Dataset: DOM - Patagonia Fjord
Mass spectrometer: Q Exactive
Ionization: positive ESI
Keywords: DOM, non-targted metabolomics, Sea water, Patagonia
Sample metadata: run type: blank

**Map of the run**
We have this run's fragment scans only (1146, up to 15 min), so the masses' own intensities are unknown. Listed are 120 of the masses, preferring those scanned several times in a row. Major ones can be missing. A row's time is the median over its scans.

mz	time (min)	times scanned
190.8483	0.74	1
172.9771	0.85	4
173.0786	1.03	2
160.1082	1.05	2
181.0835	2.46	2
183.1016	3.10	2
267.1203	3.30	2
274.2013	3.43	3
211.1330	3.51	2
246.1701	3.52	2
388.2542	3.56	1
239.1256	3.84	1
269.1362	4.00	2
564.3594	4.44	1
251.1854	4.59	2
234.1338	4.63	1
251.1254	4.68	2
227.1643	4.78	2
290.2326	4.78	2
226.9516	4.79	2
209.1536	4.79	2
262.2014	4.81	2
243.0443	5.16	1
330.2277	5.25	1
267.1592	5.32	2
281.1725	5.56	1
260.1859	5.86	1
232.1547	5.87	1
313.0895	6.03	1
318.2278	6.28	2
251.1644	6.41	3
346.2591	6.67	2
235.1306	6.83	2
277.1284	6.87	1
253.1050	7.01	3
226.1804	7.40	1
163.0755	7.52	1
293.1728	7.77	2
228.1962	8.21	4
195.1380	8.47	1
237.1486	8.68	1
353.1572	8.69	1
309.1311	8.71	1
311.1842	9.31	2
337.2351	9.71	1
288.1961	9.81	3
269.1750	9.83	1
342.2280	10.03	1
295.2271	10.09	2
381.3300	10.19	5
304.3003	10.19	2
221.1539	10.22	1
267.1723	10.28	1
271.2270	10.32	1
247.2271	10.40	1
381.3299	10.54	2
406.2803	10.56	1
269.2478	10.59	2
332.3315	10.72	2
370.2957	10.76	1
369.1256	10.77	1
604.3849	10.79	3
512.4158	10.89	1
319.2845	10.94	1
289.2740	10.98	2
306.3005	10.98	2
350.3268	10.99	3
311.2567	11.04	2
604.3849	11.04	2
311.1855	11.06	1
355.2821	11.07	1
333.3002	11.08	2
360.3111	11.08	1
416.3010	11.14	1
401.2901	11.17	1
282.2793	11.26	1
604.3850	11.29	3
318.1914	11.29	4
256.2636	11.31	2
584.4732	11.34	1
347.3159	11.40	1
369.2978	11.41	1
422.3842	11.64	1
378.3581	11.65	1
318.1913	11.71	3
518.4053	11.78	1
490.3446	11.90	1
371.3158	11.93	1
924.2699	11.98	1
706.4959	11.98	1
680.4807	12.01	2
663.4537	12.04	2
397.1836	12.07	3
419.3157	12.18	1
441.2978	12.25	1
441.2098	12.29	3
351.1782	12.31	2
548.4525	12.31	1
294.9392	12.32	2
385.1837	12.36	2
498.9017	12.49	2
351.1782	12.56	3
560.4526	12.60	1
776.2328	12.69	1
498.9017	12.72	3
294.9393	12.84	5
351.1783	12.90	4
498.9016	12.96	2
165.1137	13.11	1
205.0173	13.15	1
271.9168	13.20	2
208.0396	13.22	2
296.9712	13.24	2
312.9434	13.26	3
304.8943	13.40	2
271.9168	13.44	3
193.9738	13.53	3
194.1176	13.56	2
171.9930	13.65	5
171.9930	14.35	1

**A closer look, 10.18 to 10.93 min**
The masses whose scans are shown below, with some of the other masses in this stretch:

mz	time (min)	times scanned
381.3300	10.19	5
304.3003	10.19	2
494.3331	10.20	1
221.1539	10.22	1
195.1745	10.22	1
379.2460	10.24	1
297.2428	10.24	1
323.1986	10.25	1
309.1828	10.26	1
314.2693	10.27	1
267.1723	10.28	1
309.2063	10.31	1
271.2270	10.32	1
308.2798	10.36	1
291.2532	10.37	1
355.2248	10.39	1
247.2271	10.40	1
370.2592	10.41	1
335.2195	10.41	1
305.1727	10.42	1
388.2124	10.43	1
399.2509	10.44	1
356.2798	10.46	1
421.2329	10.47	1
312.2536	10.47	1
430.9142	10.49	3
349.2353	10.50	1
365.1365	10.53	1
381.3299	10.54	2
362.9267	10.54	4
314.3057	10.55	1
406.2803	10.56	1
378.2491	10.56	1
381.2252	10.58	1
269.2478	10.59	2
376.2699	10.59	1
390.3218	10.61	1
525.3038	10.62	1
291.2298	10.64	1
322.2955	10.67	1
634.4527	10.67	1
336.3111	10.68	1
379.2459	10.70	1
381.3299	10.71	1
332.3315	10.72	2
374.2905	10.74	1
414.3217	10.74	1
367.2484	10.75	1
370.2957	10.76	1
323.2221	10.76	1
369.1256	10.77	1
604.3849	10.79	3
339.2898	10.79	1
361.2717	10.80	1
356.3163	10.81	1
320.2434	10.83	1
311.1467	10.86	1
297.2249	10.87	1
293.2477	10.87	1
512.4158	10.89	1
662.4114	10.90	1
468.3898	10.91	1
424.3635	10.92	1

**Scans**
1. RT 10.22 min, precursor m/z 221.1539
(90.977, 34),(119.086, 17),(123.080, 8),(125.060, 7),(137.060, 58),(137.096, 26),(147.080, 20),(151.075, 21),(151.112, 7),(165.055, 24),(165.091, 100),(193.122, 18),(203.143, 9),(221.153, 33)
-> Mass differences fit C2H4 to 193.122, C4H8 to 165.091. [M+H]+ of C14H20O2; best candidate, uncertain: 2,6-Di-tert-butyl-1,4-benzoquinone, CC(C)(C)C1=CC(=O)C=C(C(C)(C)C)C1=O.
Ranked candidates for C14H20O2 [M+H]+:
0.62 2,6-Di-tert-butyl-1,4-benzoquinone, CC(C)(C)C1=CC(=O)C=C(C(C)(C)C)C1=O
0.07 CC(C)(C)C1=CC(=O)C(C(C)(C)C)=CC1=O
0.06 2,2,5,7,8-Pentamethyl-6-chromanol, Cc1c(C)c2c(c(C)c1O)CCC(C)(C)O2
0.04 2,6-di(butan-2-yl)cyclohexa-2,5-diene-1,4-dione, CCC(C)C1=CC(=O)C=C(C(C)CC)C1=O
0.21 something else

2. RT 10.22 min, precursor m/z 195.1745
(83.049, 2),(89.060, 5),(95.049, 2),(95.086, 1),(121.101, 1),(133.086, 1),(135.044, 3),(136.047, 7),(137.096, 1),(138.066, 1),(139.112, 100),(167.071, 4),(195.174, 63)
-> Mass differences fit C4H8 to 139.112. C13H23O+; most likely C13H22O as [M+H]+. No structure assigned.

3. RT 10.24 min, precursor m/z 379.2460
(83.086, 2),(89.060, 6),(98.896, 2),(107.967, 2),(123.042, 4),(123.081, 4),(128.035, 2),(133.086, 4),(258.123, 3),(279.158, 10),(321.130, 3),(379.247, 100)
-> Tentative composition C20H36NaO5+.

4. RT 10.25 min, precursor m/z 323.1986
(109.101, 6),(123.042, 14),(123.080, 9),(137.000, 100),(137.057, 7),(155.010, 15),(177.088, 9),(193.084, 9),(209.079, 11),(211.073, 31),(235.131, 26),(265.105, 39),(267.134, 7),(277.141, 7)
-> Tentative composition C17H32KO3+. This ion alone may not settle the call.

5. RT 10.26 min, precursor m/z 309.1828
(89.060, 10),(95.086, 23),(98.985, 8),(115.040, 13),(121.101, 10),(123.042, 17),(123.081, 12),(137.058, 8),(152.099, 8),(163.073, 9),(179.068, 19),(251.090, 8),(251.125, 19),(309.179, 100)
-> No confident match or formula.

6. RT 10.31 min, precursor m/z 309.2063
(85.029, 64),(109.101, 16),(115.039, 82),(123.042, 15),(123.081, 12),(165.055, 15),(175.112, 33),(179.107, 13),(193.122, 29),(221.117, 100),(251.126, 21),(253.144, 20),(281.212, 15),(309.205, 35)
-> Mass differences fit CO to 281.212, C4H8 to 253.144. C18H29O4+; most likely C18H28O4 as [M+H]+. No structure assigned.

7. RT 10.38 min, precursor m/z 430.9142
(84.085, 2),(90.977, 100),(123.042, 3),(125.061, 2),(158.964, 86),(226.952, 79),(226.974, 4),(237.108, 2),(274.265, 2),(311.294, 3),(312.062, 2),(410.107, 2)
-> Reads as salt cluster ion.

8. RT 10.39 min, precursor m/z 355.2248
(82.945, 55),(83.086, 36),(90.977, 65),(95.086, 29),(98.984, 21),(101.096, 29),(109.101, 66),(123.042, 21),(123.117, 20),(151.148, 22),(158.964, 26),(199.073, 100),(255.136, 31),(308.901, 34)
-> Tentative composition C16H36O6P+. This spectrum alone may not be enough to confirm it.
Ranked candidates for C16H35O6P [M+H]+:
0.10 CCCCOCCOP(=O)(OCCCC)OCCOCCCC (in silico)
0.90 something else

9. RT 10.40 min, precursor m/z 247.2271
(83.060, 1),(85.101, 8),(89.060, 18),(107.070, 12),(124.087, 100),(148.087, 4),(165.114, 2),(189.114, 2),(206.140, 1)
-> Unassigned.

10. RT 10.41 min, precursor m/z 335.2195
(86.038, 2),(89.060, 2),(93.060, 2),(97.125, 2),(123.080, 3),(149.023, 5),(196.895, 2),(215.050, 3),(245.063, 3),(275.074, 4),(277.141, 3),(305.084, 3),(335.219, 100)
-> Tentative composition C18H32NaO4+.

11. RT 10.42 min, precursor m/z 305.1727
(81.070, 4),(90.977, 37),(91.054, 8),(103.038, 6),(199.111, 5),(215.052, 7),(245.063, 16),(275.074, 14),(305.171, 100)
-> No confident match or formula.

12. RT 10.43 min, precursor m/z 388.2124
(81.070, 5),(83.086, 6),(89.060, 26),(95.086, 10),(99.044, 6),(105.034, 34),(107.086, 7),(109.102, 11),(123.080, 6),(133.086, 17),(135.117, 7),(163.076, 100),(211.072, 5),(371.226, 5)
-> Tentative composition C22H30NO5+.

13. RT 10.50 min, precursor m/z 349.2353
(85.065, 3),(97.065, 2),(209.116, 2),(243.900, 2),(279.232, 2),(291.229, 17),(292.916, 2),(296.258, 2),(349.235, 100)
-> Tentative composition C19H34NaO4+.
Ranked candidates for C19H34O4 [M+Na]+:
0.20 CCCCCC1OC1CC1OC1CCCCCCCC(=O)OC
0.04 Nephromopsic acid, CCCCCCCCCCCCCC1OC(=O)C(C)C1C(=O)O
0.76 something else

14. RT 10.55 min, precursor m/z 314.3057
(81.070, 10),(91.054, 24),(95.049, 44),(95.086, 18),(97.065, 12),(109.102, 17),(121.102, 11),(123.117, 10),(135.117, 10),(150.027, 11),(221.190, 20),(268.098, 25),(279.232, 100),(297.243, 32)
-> Tentative composition C19H40NO2+.

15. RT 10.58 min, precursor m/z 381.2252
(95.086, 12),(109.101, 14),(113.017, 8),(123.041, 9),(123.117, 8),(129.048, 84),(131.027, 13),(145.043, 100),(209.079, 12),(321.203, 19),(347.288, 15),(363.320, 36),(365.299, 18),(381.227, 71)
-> Mass differences fit C2H4O2 to 321.203. Ion formula C19H34NaO6+; adduct and structure open. This ion alone may not settle the call.

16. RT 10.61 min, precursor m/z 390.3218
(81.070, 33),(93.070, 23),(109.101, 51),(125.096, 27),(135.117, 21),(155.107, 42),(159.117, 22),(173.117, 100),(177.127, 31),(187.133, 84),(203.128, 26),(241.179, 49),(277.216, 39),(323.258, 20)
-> C21H44NO5+; most likely C21H40O5 as [M+NH4]+. No structure assigned. Class: Fatty Acyls.

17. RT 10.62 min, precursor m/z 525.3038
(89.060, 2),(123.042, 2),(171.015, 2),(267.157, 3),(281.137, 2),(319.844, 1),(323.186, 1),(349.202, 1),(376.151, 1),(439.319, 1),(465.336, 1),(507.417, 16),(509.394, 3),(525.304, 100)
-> Unassigned.

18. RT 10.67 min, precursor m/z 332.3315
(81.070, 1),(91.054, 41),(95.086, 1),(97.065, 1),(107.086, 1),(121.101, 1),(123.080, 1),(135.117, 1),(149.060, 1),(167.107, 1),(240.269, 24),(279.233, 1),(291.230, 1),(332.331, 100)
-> Ion formula C23H42N+; adduct and structure open.

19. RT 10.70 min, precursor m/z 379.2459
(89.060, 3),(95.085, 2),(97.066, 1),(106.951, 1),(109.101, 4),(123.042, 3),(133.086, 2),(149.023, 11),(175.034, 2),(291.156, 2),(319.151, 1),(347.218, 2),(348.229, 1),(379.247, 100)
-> Mass differences fit CH4O to 347.218. Tentative composition C20H36NaO5+.

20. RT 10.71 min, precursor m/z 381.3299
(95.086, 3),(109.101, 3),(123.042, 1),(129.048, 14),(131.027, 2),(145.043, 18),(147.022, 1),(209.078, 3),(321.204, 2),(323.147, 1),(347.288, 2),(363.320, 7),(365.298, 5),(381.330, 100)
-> Mass differences fit H2O to 363.320.

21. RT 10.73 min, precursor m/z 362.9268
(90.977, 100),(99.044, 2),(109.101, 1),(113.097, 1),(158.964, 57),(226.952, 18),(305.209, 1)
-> Reads as salt cluster ion.

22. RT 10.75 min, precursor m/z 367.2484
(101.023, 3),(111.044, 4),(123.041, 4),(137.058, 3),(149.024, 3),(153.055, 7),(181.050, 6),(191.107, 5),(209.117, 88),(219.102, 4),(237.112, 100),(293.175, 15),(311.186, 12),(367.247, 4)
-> Mass differences fit C4H8 to 311.186. C21H35O5+; most likely C21H34O5 as [M+H]+. No structure assigned.

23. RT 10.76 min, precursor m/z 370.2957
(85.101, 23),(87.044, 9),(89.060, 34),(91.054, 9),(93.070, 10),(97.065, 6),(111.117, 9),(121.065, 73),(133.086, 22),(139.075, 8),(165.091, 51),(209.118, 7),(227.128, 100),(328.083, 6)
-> C21H40NO4+; most likely C21H36O4 as [M+NH4]+. No structure assigned.
Ranked candidates for C21H36O4 [M+NH4]+:
0.29 CCCCCCC(C)(C)c1ccc(OCCOCCOCCO)cc1
0.71 something else

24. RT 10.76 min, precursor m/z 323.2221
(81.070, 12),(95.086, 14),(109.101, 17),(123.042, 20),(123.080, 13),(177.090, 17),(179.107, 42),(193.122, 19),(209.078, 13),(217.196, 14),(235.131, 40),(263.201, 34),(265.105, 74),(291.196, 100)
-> Mass differences fit CH4O to 291.196, C2H4O2 to 263.201. C19H31O4+; most likely C19H30O4 as [M+H]+. No structure assigned.

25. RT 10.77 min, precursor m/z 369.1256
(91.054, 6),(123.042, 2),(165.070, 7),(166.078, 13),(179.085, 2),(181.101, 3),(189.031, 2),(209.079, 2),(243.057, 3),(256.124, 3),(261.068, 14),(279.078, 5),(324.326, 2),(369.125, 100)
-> C21H22O4P+; most likely C21H21O4P as [M+H]+. No structure assigned.

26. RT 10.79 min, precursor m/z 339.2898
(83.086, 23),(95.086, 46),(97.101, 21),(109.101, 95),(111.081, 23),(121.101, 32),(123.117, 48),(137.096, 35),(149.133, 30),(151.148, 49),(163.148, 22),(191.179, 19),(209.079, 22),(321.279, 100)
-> Ion formula C21H39O3+; adduct and structure open.

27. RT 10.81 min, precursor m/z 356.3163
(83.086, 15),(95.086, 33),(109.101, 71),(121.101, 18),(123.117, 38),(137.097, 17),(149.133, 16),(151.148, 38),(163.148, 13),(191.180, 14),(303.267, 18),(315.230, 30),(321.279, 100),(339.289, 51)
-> C21H42NO3+; most likely C21H38O3 as [M+NH4]+. No structure assigned.

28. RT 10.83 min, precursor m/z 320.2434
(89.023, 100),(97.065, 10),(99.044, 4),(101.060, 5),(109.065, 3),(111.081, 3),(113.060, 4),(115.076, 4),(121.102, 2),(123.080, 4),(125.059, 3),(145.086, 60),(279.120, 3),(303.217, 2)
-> [M+NH4]+ of C16H30O5; best candidate, uncertain: dibutyl 2-butoxybutanedioate, CCCCOC(=O)CC(OCCCC)C(=O)OCCCC.
Ranked candidates for C16H30O5 [M+NH4]+:
0.51 dibutyl 2-butoxybutanedioate, CCCCOC(=O)CC(OCCCC)C(=O)OCCCC
0.15 bis(2-methylpropyl) 2-(2-methylpropoxy)butanedioate, CC(C)COC(=O)CC(OCC(C)C)C(=O)OCC(C)C
0.04 bis(2-methylpropyl) 2-butoxybutanedioate, CCCCOC(CC(=O)OCC(C)C)C(=O)OCC(C)C
0.30 something else

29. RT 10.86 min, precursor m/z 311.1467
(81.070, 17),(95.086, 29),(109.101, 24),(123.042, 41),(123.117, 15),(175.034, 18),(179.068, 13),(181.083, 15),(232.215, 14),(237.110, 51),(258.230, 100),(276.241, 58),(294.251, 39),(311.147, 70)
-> Tentative composition C14H24NaO6+.

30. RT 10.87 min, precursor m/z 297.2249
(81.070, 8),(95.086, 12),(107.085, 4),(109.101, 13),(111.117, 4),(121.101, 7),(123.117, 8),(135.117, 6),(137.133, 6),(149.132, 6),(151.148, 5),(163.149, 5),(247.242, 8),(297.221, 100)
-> Tentative formulas, best first: C18H33OS+ 0.37.

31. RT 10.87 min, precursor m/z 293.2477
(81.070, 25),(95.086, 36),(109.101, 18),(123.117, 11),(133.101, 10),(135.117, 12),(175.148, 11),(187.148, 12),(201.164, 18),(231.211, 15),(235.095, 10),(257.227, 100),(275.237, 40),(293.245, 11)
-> C19H33O2+; most likely C19H32O2 as [M+H]+. No structure assigned.

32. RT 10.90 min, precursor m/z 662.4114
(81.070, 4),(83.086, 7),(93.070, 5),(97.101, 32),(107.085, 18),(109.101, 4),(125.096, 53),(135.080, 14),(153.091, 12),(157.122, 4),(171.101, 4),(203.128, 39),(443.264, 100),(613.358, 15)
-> C33H60NO12+; most likely C33H56O12 as [M+NH4]+. No structure assigned.
Ranked candidates for C33H56O12 [M+NH4]+:
0.17 COC(=O)CCCCCCCC(=O)OCC(COC(=O)CCCCCCCC(=O)OC)OC(=O)CCCCCCCC(=O)OC (in silico)
0.83 something else

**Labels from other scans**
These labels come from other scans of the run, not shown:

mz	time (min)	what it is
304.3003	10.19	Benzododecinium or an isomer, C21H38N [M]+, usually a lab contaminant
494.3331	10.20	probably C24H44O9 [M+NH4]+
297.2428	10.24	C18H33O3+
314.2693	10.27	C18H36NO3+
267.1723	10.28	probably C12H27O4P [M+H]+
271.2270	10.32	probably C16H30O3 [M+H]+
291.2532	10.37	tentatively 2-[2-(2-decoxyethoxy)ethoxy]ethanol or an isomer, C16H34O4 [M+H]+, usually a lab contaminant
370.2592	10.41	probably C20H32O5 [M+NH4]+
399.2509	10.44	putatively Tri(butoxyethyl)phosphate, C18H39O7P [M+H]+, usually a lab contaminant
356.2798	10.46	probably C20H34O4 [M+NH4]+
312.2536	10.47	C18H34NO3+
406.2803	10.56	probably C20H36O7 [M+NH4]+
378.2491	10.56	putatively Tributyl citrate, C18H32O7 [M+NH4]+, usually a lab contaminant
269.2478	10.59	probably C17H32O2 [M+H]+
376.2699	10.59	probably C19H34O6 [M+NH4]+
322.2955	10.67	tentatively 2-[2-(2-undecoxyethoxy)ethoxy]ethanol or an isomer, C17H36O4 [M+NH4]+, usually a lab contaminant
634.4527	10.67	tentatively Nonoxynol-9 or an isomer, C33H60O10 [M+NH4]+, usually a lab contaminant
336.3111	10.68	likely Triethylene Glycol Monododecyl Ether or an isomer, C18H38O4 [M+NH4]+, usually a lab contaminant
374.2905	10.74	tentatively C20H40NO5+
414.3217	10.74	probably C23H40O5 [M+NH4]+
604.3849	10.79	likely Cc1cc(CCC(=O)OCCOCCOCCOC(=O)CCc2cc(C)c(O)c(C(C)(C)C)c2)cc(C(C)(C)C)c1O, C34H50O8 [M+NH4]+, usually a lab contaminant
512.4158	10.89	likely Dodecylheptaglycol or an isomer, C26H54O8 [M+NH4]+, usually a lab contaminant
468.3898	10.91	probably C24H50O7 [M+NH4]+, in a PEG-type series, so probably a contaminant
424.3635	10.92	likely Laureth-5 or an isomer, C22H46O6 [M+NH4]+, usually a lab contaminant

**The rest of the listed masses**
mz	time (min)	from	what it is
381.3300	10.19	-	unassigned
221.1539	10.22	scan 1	tentatively 2,6-Di-tert-butyl-1,4-benzoquinone, C14H20O2 [M+H]+, usually a lab contaminant
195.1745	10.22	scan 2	probably C13H22O [M+H]+
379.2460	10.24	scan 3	tentatively C20H36NaO5+
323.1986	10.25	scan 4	tentatively C17H32KO3+
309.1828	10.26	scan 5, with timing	probably [M+K]+ of the molecule that gives 271.2270 (C16H30O3)
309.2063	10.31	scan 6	probably C18H28O4 [M+H]+
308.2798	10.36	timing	probably [M+NH4]+ of the molecule that gives 291.2532 (tentatively 2-[2-(2-decoxyethoxy)ethoxy]ethanol or an isomer), usually a lab contaminant
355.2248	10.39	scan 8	tentatively C16H36O6P+
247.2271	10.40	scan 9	unassigned
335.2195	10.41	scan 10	tentatively C18H32NaO4+
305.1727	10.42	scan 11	unassigned
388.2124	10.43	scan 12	tentatively C22H30NO5+
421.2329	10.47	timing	probably [M+Na]+ of the molecule that gives 399.2509 (putatively Tri(butoxyethyl)phosphate), usually a lab contaminant
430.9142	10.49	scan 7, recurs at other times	probably a salt cluster ion (perhaps background, or a peak's tail)
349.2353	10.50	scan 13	tentatively C19H34NaO4+
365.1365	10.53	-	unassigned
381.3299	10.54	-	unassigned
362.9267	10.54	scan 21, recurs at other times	probably a salt cluster ion (perhaps background, or a peak's tail)
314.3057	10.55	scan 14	tentatively C19H40NO2+
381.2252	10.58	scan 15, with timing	probably [M+Na]+ of the molecule that gives 376.2699 (C19H34O6)
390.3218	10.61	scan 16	probably C21H40O5 [M+NH4]+
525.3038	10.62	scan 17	unassigned
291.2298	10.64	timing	probably [M+Na]+ of the molecule that gives 269.2478 (C17H32O2)
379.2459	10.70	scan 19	tentatively C20H36NaO5+
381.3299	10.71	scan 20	unassigned
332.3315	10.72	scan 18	C23H42N+
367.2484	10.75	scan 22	probably C21H34O5 [M+H]+
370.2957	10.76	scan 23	probably C21H36O4 [M+NH4]+
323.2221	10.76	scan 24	probably C19H30O4 [M+H]+
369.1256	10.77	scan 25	probably C21H21O4P [M+H]+
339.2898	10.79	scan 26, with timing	probably [M+H]+ of the molecule that gives 356.3163 (C21H38O3)
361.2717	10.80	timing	probably [M+Na]+ of the molecule that gives 356.3163 (C21H38O3)
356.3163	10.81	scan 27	probably C21H38O3 [M+NH4]+
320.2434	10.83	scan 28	tentatively dibutyl 2-butoxybutanedioate, C16H30O5 [M+NH4]+, usually a lab contaminant
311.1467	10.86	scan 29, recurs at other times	tentatively C14H24NaO6+ (perhaps background, or a peak's tail)
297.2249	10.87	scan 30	unassigned
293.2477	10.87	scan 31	probably C19H32O2 [M+H]+
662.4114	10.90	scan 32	probably C33H56O12 [M+NH4]+

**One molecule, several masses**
- At 10.32 min, 2 masses probably come from one molecule, C16H30O3: 271.2270 [M+H]+ and 309.1828 [M+K]+.
- At 10.37 min, 2 masses probably come from one molecule, tentatively 2-[2-(2-decoxyethoxy)ethoxy]ethanol or an isomer (C16H34O4), usually a lab contaminant: 291.2532 [M+H]+ and 308.2798 [M+NH4]+.
- At 10.44 min, 2 masses probably come from one molecule, putatively Tri(butoxyethyl)phosphate (C18H39O7P), usually a lab contaminant: 399.2509 [M+H]+ and 421.2329 [M+Na]+.
- At 10.59 min, 2 masses probably come from one molecule, C17H32O2: 269.2478 [M+H]+ and 291.2298 [M+Na]+.
- At 10.59 min, 2 masses probably come from one molecule, C19H34O6: 376.2699 [M+NH4]+ and 381.2252 [M+Na]+.
- At 10.81 min, 3 masses probably come from one molecule, C21H38O3: 356.3163 [M+NH4]+, 339.2898 [M+H]+ and 361.2717 [M+Na]+.